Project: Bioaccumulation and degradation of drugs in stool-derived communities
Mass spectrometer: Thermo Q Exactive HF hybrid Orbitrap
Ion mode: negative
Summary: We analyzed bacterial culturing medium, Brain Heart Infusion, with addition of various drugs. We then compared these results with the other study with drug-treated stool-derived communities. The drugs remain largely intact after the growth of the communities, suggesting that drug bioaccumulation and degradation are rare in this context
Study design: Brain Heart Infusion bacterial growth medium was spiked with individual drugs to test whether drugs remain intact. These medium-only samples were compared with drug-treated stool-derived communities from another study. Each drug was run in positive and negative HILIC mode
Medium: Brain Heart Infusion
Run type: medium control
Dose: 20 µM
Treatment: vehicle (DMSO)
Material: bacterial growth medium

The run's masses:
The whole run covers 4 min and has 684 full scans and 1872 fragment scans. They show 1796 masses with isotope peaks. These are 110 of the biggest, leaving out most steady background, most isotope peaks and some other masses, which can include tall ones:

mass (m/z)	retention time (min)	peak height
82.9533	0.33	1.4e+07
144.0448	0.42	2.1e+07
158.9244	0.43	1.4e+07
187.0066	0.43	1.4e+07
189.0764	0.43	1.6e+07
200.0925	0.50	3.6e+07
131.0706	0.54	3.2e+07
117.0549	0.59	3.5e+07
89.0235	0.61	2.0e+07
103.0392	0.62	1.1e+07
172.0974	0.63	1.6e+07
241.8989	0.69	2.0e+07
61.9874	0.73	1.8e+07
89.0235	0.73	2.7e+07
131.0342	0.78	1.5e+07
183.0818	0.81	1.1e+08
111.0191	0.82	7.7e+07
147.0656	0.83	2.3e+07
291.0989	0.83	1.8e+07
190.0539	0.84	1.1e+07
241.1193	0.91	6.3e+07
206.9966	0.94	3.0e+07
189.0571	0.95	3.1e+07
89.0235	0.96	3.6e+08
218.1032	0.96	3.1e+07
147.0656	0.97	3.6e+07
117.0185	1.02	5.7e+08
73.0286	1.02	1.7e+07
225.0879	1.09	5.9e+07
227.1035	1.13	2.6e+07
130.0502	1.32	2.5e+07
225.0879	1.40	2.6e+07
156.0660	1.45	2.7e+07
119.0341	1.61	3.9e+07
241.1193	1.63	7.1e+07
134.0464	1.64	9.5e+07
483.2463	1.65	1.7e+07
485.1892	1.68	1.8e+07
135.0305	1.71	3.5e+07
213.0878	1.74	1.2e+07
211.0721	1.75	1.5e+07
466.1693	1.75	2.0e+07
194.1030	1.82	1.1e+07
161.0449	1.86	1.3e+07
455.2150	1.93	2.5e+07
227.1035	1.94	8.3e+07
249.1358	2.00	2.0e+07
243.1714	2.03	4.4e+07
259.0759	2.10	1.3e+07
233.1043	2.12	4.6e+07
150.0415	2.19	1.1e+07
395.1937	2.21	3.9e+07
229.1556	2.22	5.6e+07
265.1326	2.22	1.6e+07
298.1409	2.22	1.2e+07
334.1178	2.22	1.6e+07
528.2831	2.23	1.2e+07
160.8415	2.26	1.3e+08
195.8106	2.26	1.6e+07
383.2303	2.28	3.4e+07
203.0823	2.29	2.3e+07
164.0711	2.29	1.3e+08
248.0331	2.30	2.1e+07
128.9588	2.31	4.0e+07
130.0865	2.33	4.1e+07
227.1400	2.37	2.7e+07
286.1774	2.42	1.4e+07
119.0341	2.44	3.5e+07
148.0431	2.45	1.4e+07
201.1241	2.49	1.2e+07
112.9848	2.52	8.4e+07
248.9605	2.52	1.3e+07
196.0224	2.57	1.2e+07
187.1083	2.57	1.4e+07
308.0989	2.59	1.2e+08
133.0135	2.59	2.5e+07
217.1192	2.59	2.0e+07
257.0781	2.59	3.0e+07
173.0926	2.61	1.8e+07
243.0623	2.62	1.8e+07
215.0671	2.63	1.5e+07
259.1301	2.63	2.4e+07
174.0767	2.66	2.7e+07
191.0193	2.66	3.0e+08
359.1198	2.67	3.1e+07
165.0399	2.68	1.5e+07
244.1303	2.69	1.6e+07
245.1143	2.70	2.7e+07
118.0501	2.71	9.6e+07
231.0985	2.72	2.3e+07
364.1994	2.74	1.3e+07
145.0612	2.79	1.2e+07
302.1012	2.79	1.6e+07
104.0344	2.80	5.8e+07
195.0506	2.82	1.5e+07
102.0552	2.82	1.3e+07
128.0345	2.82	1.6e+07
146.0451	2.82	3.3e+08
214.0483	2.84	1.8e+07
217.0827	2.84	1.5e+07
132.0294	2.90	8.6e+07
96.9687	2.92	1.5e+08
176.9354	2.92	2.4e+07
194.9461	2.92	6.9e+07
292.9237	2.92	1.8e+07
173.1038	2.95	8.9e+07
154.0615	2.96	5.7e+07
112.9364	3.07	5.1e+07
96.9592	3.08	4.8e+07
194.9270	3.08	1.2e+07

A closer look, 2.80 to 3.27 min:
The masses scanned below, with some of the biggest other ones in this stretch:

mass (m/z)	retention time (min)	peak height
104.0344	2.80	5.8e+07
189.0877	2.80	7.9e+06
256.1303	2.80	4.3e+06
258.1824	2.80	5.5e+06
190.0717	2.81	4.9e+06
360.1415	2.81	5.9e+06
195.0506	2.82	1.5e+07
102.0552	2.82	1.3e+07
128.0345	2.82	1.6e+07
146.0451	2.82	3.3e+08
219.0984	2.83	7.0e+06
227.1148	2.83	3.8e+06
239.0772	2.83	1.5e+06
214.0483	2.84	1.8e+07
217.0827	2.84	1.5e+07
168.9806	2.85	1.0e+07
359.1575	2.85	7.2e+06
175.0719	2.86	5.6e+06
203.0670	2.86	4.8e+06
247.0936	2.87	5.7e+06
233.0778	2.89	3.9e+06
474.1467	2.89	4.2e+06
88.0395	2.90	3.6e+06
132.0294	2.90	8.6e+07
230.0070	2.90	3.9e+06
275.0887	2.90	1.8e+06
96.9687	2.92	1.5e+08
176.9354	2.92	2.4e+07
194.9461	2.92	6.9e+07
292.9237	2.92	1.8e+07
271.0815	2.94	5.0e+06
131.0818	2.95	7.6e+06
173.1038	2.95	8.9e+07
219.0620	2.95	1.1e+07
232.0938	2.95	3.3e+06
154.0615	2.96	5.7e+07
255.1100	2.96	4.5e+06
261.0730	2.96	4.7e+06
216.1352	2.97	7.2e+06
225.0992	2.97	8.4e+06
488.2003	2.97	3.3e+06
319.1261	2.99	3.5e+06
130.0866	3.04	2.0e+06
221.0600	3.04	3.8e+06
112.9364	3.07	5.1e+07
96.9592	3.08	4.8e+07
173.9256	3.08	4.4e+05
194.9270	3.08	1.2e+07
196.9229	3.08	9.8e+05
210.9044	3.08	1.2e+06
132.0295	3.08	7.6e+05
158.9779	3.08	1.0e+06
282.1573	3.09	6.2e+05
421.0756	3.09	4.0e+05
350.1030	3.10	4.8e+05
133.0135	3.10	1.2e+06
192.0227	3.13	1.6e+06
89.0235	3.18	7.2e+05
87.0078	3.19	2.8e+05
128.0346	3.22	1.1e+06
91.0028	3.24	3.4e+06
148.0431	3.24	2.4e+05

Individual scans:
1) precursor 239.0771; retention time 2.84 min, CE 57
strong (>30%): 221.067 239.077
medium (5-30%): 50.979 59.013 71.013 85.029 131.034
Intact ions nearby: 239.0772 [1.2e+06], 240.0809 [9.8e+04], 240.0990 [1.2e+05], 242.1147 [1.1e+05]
Ion C8H15O8-, likely [M-H]- of C8H16O8; structure open.
Peaks:
- 239.077 C8H15O8- precursor
- 221.067 C8H13O7- (H2O lost)
- 131.034 C5H7O4- (C3H8O4 lost)
- 85.029 C4H5O2- (C4H10O6 lost)
- 71.013 C3H3O2- (C5H12O6 lost)
- 59.013 C2H3O2- (C6H12O6 lost)
Structure candidates for C8H16O8 [M-H]-, most likely first:
- 2,4,5,6,7,8-hexahydroxyoctanoic acid, O=C(O)C(O)CC(O)C(O)C(O)C(O)CO (in silico), p=9%
- 3,4,5,6,7,8-hexahydroxyoctanoic acid, O=C(O)CC(O)C(O)C(O)C(O)C(O)CO, p=5%
- O=C(O)C(O)(CC(O)CO)C(O)C(O)CO (in silico), p=3%
- something else, p=83%

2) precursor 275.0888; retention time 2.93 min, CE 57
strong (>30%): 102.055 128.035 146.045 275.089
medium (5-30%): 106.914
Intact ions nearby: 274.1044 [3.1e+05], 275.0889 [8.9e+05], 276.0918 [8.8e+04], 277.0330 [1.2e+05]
The ion is C10H15N2O7-. Class: Carboxylic acids and derivatives.
Peaks:
- 275.089 C10H15N2O7- precursor
- 146.045 C5H8NO4- (C5H7NO3 lost)
- 128.035 C5H6NO3- (C5H9NO4 lost)
- 102.055 C4H8NO2- (C6H7NO5 lost)

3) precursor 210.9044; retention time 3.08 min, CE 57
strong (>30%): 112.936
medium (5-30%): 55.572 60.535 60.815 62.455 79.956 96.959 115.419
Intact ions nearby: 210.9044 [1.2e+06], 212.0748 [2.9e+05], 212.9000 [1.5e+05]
Reads as inorganic or metal-containing ion.

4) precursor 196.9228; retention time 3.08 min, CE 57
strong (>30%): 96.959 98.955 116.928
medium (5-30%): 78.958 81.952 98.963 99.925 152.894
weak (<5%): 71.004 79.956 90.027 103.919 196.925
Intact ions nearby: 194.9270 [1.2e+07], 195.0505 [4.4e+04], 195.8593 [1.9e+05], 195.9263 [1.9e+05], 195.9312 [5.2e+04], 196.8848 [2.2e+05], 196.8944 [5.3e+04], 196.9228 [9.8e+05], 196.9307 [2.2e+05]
Reads as inorganic or metal-containing ion.

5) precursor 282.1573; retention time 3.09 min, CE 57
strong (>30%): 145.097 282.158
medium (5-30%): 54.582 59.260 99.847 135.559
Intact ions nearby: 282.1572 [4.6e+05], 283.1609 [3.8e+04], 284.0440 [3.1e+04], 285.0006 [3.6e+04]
The ion is C12H20N5O3-. This scan alone may not settle the call.

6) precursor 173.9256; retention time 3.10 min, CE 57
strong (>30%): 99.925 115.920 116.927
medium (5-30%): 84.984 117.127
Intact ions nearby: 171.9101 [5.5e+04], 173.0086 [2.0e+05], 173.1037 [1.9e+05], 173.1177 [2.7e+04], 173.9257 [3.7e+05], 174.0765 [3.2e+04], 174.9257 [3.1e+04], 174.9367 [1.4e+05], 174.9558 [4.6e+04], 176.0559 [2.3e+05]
Reads as metal adduct ion.

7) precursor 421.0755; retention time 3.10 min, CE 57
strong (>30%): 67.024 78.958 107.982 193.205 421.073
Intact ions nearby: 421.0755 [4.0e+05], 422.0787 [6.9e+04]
The ion is C12H22O14P-. This scan alone may not settle the call.

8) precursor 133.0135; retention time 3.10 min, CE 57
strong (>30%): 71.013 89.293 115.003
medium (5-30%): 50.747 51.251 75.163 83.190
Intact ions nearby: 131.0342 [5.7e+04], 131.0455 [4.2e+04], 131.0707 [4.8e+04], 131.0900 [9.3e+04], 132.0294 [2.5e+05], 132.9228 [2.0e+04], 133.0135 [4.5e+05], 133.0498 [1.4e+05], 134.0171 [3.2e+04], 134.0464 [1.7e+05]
The ion is C4H5O5-.
Peaks:
- 115.003 C4H3O4- (H2O lost)
- 71.013 C3H3O2- (CH2O3 lost)

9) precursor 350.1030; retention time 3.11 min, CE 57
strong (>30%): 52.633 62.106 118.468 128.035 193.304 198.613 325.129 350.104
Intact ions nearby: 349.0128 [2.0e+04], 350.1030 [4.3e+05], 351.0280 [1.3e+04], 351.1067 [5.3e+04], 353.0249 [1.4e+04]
Tentative composition C20H16NO5-. This scan alone may not settle the call. Some main peaks are unassigned, so the spectrum may be mixed.

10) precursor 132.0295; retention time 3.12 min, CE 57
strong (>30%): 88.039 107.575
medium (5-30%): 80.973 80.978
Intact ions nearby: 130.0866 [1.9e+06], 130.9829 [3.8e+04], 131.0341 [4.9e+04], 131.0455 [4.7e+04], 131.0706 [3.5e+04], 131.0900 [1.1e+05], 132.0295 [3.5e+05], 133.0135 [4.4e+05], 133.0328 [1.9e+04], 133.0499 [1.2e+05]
Ion C4H6NO4-, likely [M-H]- of C4H7NO4; structure open.
Peaks:
- 88.039 C3H6NO2- (CO2 lost)
Structure candidates for C4H7NO4 [M-H]-, most likely first:
- Aspartic acid, NC(CC(=O)O)C(=O)O, p=36%
- Iminodiacetic acid, O=C(O)CNCC(=O)O, p=5%
- something else, p=59%

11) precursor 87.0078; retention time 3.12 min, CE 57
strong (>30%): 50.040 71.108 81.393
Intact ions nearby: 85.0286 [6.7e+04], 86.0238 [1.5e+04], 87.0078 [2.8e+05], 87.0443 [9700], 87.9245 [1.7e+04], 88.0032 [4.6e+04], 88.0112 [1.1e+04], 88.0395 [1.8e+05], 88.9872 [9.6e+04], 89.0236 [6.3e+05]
Tentative composition C3H3O3-. Another ion of the same compound would help confirm this. Some main peaks are unassigned, so the spectrum may be mixed.

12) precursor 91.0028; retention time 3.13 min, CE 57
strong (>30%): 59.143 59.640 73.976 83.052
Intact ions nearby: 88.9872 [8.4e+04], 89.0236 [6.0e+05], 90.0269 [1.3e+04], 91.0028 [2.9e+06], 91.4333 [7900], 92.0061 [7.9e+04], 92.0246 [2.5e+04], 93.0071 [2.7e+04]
Tentative composition C2H3O4-. May be an in-source fragment. Some main peaks are unassigned, so the spectrum may be mixed.

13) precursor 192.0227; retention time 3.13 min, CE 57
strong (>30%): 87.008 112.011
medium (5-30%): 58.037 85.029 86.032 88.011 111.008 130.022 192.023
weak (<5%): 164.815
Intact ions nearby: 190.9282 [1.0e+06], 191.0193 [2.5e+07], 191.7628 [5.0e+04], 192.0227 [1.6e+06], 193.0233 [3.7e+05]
The ion is C6H7O7-. What was isolated is the M+1 isotope of that ion.

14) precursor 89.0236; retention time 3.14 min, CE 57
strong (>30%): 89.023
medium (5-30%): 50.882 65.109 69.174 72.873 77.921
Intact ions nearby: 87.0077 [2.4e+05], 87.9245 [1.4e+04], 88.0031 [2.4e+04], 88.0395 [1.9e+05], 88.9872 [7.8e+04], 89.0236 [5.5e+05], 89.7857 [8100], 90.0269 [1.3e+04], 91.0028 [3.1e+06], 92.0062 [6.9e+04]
The ion is C3H5O3-. May be an in-source fragment. Some main peaks are unassigned, so the spectrum may be mixed.

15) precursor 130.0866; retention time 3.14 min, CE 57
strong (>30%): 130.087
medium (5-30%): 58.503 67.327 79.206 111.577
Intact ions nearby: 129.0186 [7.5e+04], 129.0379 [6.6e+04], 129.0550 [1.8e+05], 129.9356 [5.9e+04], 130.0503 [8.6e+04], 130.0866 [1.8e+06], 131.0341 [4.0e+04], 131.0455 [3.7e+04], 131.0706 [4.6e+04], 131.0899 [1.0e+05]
Tentative composition C6H12NO2-. This scan alone may not settle the call.

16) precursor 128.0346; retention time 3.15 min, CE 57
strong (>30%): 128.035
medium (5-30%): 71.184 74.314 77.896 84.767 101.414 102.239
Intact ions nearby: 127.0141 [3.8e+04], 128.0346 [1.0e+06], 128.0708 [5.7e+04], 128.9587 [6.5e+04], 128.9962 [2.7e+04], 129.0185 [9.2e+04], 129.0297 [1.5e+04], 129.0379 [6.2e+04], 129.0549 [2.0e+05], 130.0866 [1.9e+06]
Tentative composition C5H6NO3-. This scan alone may not settle the call.

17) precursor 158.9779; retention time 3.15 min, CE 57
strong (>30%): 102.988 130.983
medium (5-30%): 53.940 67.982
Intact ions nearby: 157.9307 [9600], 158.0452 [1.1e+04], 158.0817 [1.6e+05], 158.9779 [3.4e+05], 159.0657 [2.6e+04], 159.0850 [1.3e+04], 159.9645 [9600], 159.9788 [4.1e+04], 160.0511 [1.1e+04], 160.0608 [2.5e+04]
Likely magnesium adduct ion: MgC3H3O6-. This scan alone may not settle the call.

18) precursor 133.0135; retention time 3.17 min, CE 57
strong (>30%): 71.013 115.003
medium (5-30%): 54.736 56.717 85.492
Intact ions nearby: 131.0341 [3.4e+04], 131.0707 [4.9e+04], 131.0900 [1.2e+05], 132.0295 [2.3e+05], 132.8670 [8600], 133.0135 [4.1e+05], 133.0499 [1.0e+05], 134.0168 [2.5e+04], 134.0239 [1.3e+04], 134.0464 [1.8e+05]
The ion is C4H5O5-.
Peaks:
- 115.003 C4H3O4- (H2O lost)
- 71.013 C3H3O2- (CH2O3 lost)

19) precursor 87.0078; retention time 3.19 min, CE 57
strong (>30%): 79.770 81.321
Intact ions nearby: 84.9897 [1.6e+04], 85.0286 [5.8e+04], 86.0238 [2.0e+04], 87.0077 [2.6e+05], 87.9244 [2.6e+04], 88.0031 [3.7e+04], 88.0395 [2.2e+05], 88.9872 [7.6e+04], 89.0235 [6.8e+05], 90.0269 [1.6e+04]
Tentative composition C3H3O3-. Another ion of the same compound would help confirm this. Some main peaks are unassigned, so the spectrum may be mixed.

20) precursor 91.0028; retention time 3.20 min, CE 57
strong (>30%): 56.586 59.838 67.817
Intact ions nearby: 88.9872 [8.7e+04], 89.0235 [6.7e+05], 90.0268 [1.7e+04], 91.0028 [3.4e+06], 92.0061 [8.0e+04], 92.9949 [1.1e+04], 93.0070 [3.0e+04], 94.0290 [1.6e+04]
Tentative composition C2H3O4-. May be an in-source fragment. Some main peaks are unassigned, so the spectrum may be mixed.

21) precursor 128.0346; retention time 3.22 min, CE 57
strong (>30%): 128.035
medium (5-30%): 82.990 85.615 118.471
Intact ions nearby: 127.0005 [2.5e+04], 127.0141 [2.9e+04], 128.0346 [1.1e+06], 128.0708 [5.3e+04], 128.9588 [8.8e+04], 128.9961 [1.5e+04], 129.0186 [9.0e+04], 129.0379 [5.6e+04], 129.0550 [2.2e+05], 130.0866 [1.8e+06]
The ion is C5H6NO3-. This scan alone may not settle the call.

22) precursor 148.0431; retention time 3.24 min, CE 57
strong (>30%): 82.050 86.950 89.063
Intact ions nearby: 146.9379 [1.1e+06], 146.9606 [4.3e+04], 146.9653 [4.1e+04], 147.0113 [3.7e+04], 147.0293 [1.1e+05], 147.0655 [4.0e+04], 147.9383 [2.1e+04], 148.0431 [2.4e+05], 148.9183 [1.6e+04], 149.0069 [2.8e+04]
Tentative composition C5H10NO2S-. Some main peaks are unassigned, so the spectrum may be mixed.

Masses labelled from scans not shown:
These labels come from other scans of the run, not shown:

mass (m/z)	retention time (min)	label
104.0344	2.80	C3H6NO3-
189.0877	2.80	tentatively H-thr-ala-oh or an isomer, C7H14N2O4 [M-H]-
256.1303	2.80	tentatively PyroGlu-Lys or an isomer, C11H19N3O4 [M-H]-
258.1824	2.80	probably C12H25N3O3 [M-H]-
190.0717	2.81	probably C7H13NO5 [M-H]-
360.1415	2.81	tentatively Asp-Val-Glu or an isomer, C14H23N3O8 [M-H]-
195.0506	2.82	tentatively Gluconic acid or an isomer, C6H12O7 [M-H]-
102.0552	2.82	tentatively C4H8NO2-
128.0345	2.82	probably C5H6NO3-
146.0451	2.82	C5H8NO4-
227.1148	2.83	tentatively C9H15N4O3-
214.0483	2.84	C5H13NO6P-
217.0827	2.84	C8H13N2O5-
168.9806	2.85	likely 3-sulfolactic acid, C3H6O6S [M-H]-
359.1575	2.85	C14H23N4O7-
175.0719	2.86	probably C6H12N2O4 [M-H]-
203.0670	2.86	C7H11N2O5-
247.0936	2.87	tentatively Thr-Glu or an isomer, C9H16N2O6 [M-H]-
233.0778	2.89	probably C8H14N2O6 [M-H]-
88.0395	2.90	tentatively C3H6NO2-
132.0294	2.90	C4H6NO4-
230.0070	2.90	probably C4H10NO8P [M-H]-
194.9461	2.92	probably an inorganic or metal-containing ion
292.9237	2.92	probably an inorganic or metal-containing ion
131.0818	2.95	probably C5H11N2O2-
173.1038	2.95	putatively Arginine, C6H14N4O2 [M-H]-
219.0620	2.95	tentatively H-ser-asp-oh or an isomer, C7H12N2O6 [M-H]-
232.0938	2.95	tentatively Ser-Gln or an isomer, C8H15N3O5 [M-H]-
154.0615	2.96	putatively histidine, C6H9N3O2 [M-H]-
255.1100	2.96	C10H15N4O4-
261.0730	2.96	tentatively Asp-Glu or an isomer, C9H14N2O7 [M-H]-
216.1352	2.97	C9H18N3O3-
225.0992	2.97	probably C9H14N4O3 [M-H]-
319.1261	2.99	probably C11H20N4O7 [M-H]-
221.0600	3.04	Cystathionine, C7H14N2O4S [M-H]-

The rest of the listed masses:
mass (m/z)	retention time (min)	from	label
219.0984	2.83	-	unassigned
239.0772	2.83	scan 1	probably C8H16O8 [M-H]-
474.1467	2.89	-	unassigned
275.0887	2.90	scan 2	C10H15N2O7-
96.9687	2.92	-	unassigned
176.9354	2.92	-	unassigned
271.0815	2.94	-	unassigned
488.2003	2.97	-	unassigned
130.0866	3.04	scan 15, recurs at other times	tentatively C6H12NO2- (perhaps background, or a peak's tail)
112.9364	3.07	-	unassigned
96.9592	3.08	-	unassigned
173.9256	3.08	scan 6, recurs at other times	probably a metal adduct ion (perhaps background, or a peak's tail)
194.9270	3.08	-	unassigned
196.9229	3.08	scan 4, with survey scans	probably an isotope peak of 194.9270
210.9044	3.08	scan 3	probably an inorganic or metal-containing ion
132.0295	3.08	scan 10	probably C4H7NO4 [M-H]-
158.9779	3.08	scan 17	probably a magnesium adduct ion
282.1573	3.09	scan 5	probably C12H20N5O3-
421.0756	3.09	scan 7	probably C12H22O14P-
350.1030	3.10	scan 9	tentatively C20H16NO5- (the spectrum may be mixed)
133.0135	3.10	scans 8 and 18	C4H5O5-
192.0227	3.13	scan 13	perhaps an isotope peak of C6H7O7-
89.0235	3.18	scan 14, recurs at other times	probably C3H5O3- (the spectrum may be mixed) (perhaps background, or a peak's tail)
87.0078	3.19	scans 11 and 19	tentatively C3H3O3- (the spectrum may be mixed)
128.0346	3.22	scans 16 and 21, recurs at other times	tentatively C5H6NO3- (perhaps background, or a peak's tail)
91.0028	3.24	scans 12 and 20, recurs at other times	tentatively C2H3O4- (the spectrum may be mixed) (perhaps background, or a peak's tail)
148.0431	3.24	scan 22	tentatively C5H10NO2S- (the spectrum may be mixed)